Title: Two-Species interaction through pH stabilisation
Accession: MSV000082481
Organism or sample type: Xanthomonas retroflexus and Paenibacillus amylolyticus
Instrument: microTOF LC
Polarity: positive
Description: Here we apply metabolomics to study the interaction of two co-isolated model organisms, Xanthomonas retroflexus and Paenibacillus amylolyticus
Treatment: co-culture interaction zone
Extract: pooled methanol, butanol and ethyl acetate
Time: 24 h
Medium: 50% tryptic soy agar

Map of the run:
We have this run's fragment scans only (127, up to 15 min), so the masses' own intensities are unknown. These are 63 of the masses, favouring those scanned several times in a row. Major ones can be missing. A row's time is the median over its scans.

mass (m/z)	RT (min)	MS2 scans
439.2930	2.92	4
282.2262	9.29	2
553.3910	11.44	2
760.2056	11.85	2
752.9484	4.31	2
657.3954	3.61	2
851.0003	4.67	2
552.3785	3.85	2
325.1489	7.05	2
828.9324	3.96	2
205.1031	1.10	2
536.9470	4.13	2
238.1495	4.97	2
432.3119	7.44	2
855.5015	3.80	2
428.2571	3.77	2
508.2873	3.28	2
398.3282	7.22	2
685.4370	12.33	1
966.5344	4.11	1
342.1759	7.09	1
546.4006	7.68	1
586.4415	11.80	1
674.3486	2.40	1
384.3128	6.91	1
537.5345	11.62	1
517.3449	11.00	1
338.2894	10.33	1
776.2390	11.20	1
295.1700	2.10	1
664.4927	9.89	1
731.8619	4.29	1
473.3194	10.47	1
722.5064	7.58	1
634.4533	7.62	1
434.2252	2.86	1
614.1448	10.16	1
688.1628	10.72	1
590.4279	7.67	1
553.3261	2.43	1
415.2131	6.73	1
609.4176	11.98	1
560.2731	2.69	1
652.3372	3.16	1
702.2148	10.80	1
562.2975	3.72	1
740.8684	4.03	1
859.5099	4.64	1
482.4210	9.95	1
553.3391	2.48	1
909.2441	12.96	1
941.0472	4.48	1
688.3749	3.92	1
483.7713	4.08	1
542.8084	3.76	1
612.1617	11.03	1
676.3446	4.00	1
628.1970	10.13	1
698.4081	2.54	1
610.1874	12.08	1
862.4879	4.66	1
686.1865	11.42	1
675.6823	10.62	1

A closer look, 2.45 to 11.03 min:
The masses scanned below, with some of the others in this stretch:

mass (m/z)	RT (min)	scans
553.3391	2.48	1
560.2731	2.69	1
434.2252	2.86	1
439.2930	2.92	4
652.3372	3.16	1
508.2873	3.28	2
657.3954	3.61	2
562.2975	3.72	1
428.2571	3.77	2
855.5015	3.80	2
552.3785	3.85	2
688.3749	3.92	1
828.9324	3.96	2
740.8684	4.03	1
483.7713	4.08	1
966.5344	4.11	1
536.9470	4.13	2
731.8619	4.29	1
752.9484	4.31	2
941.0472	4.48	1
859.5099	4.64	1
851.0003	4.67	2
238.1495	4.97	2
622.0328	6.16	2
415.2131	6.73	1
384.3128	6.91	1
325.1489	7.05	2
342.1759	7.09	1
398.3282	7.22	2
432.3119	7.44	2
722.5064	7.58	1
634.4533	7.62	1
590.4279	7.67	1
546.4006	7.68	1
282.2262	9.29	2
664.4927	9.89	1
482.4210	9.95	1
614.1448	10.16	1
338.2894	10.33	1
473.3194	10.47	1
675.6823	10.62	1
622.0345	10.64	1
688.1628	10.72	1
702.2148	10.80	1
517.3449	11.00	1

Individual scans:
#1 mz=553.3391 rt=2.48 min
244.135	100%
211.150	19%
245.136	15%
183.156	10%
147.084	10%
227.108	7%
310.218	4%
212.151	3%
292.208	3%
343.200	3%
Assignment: Fragment formulas: 244.135 C15H18NO2+, 211.150 C16H19+. Tentative composition C26H45N6O7+. Estimated probability 0.54.
Chance of each structure for C26H44N6O7 [M+H]+: CC(C)CC(N)C(=O)N1CCCC1C(=O)NC(C(=O)N1CCCC1C(=O)NC(CCC(N)=O)C(=O)O)C(C)C, p=22%; none of these, p=78%

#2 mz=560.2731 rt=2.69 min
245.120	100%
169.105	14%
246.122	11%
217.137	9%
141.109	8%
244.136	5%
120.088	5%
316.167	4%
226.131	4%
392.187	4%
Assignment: [M+H]+ of C27H37N5O8; probably CC(N)C(=O)N1CCCC1C(=O)NC(Cc1ccccc1)C(=O)N1CCCC1C(=O)NC(CCC(=O)O)C(=O)O or a near isomer. This scan alone may not settle the call. Estimated probability 0.72.

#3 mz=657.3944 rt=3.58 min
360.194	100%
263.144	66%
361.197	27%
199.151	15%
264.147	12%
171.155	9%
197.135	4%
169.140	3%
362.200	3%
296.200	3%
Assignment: Peaks explained: 263.144 C19H19O+, 199.151 C15H19+. [M+H]+ of C34H52N6O7; probably CC(C)C(N)C(=O)NC(C(=O)NC(C(=O)N1CCCC1C(=O)N1CCCC1C(=O)NC(Cc1ccccc1)C(=O)O)C(C)C)C(C)C or a near isomer. Estimated probability 0.76.

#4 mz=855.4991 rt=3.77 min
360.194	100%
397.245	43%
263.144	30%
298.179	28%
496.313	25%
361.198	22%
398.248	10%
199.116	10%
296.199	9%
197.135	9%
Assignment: Tentative composition C43H67N8O10+. This scan alone may not settle the call. Estimated probability 0.71.
Chance of each structure for C43H66N8O10 [M+H]+: CC(C)C(NC(=O)C(NC(=O)C1CCCN1C(=O)C(N)C(C)O)C(C)C)C(=O)NC(C(=O)N1CCCC1C(=O)N1CCCC1C(=O)NC(Cc1ccccc1)C(=O)O)C(C)C, p=10%; none of these, p=90%

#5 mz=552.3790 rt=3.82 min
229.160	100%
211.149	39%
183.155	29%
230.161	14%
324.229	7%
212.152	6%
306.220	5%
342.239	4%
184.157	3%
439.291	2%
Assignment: Assigned ions: 306.220 C17H28N3O2+, 229.160 C16H21O+, 211.149 C16H19+. Ion C28H50N5O6+, likely [M+H]+ of C28H49N5O6; structure open. Estimated probability 0.94. Class: Carboxylic acids and derivatives.
Chance of each structure for C28H49N5O6 [M+H]+: CCC(C)C(N)C(=O)N1CCCC1C(=O)NC(C(=O)N1CCCC1C(=O)NC(C(=O)O)C(C)CC)C(C)CC (in silico), p=16%; CC(C)CC(N)C(=O)N1CCCC1C(=O)NC(CC(C)C)C(=O)N1CCCC1C(=O)NC(CC(C)C)C(=O)O, p=5%; none of these, p=79%

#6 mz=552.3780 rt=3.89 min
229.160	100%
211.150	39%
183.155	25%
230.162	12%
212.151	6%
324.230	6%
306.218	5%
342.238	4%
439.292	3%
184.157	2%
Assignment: Fragments: 324.230 C17H30N3O3+, 229.160 C16H21O+, 211.150 C16H19+. Ion C28H50N5O6+, likely [M+H]+ of C28H49N5O6; structure open. Estimated probability 0.94. Class: Carboxylic acids and derivatives.
Chance of each structure for C28H49N5O6 [M+H]+: CCC(C)C(N)C(=O)N1CCCC1C(=O)NC(C(=O)N1CCCC1C(=O)NC(C(=O)O)C(C)CC)C(C)CC (in silico), p=16%; CC(C)CC(N)C(=O)N1CCCC1C(=O)NC(CC(C)C)C(=O)N1CCCC1C(=O)NC(CC(C)C)C(=O)O, p=5%; none of these, p=79%

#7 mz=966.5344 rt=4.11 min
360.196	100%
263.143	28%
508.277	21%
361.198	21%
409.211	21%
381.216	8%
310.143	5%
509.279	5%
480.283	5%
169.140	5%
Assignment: Tentative composition C48H72N9O12+. This scan alone may not settle the call. Estimated probability 0.70.

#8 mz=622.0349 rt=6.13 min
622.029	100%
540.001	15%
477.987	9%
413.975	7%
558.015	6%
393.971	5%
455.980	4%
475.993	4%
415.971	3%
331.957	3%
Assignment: Likely inorganic or metal-containing ion. This scan alone may not settle the call. Estimated probability 0.76.

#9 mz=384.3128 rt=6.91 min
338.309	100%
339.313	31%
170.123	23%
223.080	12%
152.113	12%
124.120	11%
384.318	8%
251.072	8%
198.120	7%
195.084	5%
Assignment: Neutral losses: CH2O2 to 338.309. Tentative composition C22H42NO4+. Estimated probability 0.73.

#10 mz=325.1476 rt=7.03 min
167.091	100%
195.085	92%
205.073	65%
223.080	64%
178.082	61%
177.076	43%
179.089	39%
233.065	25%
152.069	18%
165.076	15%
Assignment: Neutral losses: C6H10O4 to 179.089. Tentative composition C20H21O4+. This scan alone may not settle the call. Much of the strong signal is not assigned to this ion.

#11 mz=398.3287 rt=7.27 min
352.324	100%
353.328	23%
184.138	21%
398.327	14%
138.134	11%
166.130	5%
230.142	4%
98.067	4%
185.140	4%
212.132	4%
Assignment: Neutral losses: CH2O2 to 352.324. Peaks explained: 352.324 C22H42NO2+, 230.142 C11H20NO4+. Tentative composition C23H44NO4+. Estimated probability 0.73.

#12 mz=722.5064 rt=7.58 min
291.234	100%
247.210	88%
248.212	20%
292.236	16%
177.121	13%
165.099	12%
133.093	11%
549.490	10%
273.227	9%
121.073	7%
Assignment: Ion C37H72NO12+, likely [M+NH4]+ of C37H68O12; structure open. Estimated probability 0.94. Class: Phenol ethers.
Chance of each structure for C37H68O12 [M+NH4]+: CCCCCCCCCc1ccc(OCCOCCOCCOCCOCCOCCOCCOCCOCCOCCOCCO)cc1, p=44%; CCC(C)CCC(CC)c1ccc(OCCOCCOCCOCCOCCOCCOCCOCCOCCOCCOCCO)cc1, p=4%; none of these, p=52%

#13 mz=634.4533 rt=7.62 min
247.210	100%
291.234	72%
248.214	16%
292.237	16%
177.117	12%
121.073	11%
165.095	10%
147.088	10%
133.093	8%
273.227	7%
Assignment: The ion is C33H64NO10+. This scan alone may not settle the call.

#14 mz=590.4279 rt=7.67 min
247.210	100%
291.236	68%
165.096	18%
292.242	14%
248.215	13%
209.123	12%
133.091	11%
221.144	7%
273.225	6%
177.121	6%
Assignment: Assigned product ions: 291.236 C19H31O2+, 273.225 C19H29O+, 247.210 C17H27O+. Tentatively CCCCCCCCCc1ccc(OCCOCCOCCOCCOCCOCCOCCOCCO)cc1 (C31H56O9, [M+NH4]+). Estimated probability 0.64.
Chance of each structure for C31H56O9 [M+NH4]+: CCCCCCCCCc1ccc(OCCOCCOCCOCCOCCOCCOCCOCCO)cc1, p=64%; CCCCC(CCCC)c1ccc(OCCOCCOCCOCCOCCOCCOCCOCCO)cc1, p=3%; none of these, p=33%

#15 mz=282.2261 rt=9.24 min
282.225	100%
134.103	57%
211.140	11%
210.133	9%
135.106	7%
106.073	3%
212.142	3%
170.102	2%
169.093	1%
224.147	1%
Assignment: Tentative composition C17H32NS+.

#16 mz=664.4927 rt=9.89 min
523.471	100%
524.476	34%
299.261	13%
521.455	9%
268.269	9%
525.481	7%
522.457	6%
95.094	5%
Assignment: Neutral losses: C2H8NO4P to 523.471. Tentative composition C35H71NO8P+. This scan alone may not settle the call. Estimated probability 0.76.

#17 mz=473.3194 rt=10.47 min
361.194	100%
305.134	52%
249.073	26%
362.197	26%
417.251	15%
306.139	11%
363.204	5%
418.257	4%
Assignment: Fragments: 361.194 C21H30O3P+, 305.134 C17H22O3P+. Ion C29H46O3P+, likely [M+H]+ of C29H45O3P; structure open. Estimated probability 0.92. Class: Benzene and substituted derivatives.
Chance of each structure for C29H45O3P [M+H]+: bis(2,4-ditert-butylphenyl) methyl phosphite, COP(Oc1ccc(C(C)(C)C)cc1C(C)(C)C)Oc1ccc(C(C)(C)C)cc1C(C)(C)C, p=29%; CC(C)(C)c1ccc(OP(C)(=O)Oc2ccc(C(C)(C)C)cc2C(C)(C)C)c(C(C)(C)C)c1, p=9%; Cc1cc(C(C)(C)C)c(OP(O)Oc2ccc(C(C)(C)C)cc2C(C)(C)C)c(C(C)(C)C)c1, p=4%; none of these, p=58%

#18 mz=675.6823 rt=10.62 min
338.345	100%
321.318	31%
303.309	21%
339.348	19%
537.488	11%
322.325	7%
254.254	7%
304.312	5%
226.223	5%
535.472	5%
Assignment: Tentatively the lipid FA 22:1 amide (C22H43NO, [2M+H]+). Another ion of the same compound would help confirm this. Estimated probability 0.54.

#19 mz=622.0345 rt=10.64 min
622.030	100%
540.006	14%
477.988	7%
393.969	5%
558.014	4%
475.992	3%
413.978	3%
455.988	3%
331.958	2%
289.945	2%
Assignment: Likely inorganic or metal-containing ion. This scan alone may not settle the call. Estimated probability 0.76.

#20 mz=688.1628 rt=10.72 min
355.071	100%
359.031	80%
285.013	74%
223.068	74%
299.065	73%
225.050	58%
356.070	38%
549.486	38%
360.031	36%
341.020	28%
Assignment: Likely siloxane background ion. Estimated probability 0.95.

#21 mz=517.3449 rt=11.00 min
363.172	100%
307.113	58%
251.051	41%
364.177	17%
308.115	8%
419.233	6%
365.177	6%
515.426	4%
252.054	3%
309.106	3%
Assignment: Fragments: 419.233 C24H36O4P+, 363.172 C20H28O4P+, 307.113 C16H20O4P+. Ion C31H50O4P+, likely [M+H]+ of C31H49O4P; structure open. Estimated probability 0.95. Class: Organic phosphoric acids and derivatives.
Chance of each structure for C31H49O4P [M+H]+: CC(C)OP(=O)(Oc1ccc(C(C)(C)C)cc1C(C)(C)C)Oc1ccc(C(C)(C)C)cc1C(C)(C)C (in silico), p=14%; CCCOP(=O)(Oc1ccc(C(C)(C)C)cc1C(C)(C)C)Oc1ccc(C(C)(C)C)cc1C(C)(C)C (in silico), p=6%; none of these, p=80%

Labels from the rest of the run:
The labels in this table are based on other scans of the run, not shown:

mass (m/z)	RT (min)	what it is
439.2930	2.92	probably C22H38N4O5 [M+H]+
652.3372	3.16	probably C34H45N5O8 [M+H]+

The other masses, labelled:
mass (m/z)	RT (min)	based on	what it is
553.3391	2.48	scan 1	tentatively C26H45N6O7+
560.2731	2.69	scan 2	likely CC(N)C(=O)N1CCCC1C(=O)NC(Cc1ccccc1)C(=O)N1CCCC1C(=O)NC(CCC(=O)O)C(=O)O or an isomer, C27H37N5O8 [M+H]+
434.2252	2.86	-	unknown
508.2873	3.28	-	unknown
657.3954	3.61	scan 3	likely CC(C)C(N)C(=O)NC(C(=O)NC(C(=O)N1CCCC1C(=O)N1CCCC1C(=O)NC(Cc1ccccc1)C(=O)O)C(C)C)C(C)C or an isomer, C34H52N6O7 [M+H]+
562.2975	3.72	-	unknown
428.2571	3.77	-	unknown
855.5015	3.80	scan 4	tentatively C43H67N8O10+
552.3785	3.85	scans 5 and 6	probably C28H49N5O6 [M+H]+
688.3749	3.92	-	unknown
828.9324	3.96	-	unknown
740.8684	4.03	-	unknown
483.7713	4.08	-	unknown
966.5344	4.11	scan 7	tentatively C48H72N9O12+
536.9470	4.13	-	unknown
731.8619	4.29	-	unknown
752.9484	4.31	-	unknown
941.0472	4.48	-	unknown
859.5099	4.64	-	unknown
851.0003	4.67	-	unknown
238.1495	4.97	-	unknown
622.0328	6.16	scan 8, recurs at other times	probably an inorganic or metal-containing ion (perhaps background, or a peak's tail)
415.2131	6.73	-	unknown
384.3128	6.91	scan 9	tentatively C22H42NO4+
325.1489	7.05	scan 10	tentatively C20H21O4+ (the spectrum may be mixed)
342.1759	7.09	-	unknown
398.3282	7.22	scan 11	tentatively C23H44NO4+
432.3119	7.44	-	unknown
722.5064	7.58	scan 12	probably C37H68O12 [M+NH4]+
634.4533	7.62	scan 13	probably C33H64NO10+
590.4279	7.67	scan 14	tentatively CCCCCCCCCc1ccc(OCCOCCOCCOCCOCCOCCOCCOCCO)cc1, C31H56O9 [M+NH4]+, usually a lab contaminant
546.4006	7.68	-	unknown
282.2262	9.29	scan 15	tentatively C17H32NS+
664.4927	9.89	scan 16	tentatively C35H71NO8P+
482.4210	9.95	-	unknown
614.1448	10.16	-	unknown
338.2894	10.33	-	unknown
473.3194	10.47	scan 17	probably C29H45O3P [M+H]+
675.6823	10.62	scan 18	tentatively FA 22:1 amide, C22H43NO [2M+H]+, usually a lab contaminant
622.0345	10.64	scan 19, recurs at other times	probably an inorganic or metal-containing ion (perhaps background, or a peak's tail)
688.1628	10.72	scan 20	probably a siloxane background ion
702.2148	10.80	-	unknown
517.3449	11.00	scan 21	probably C31H49O4P [M+H]+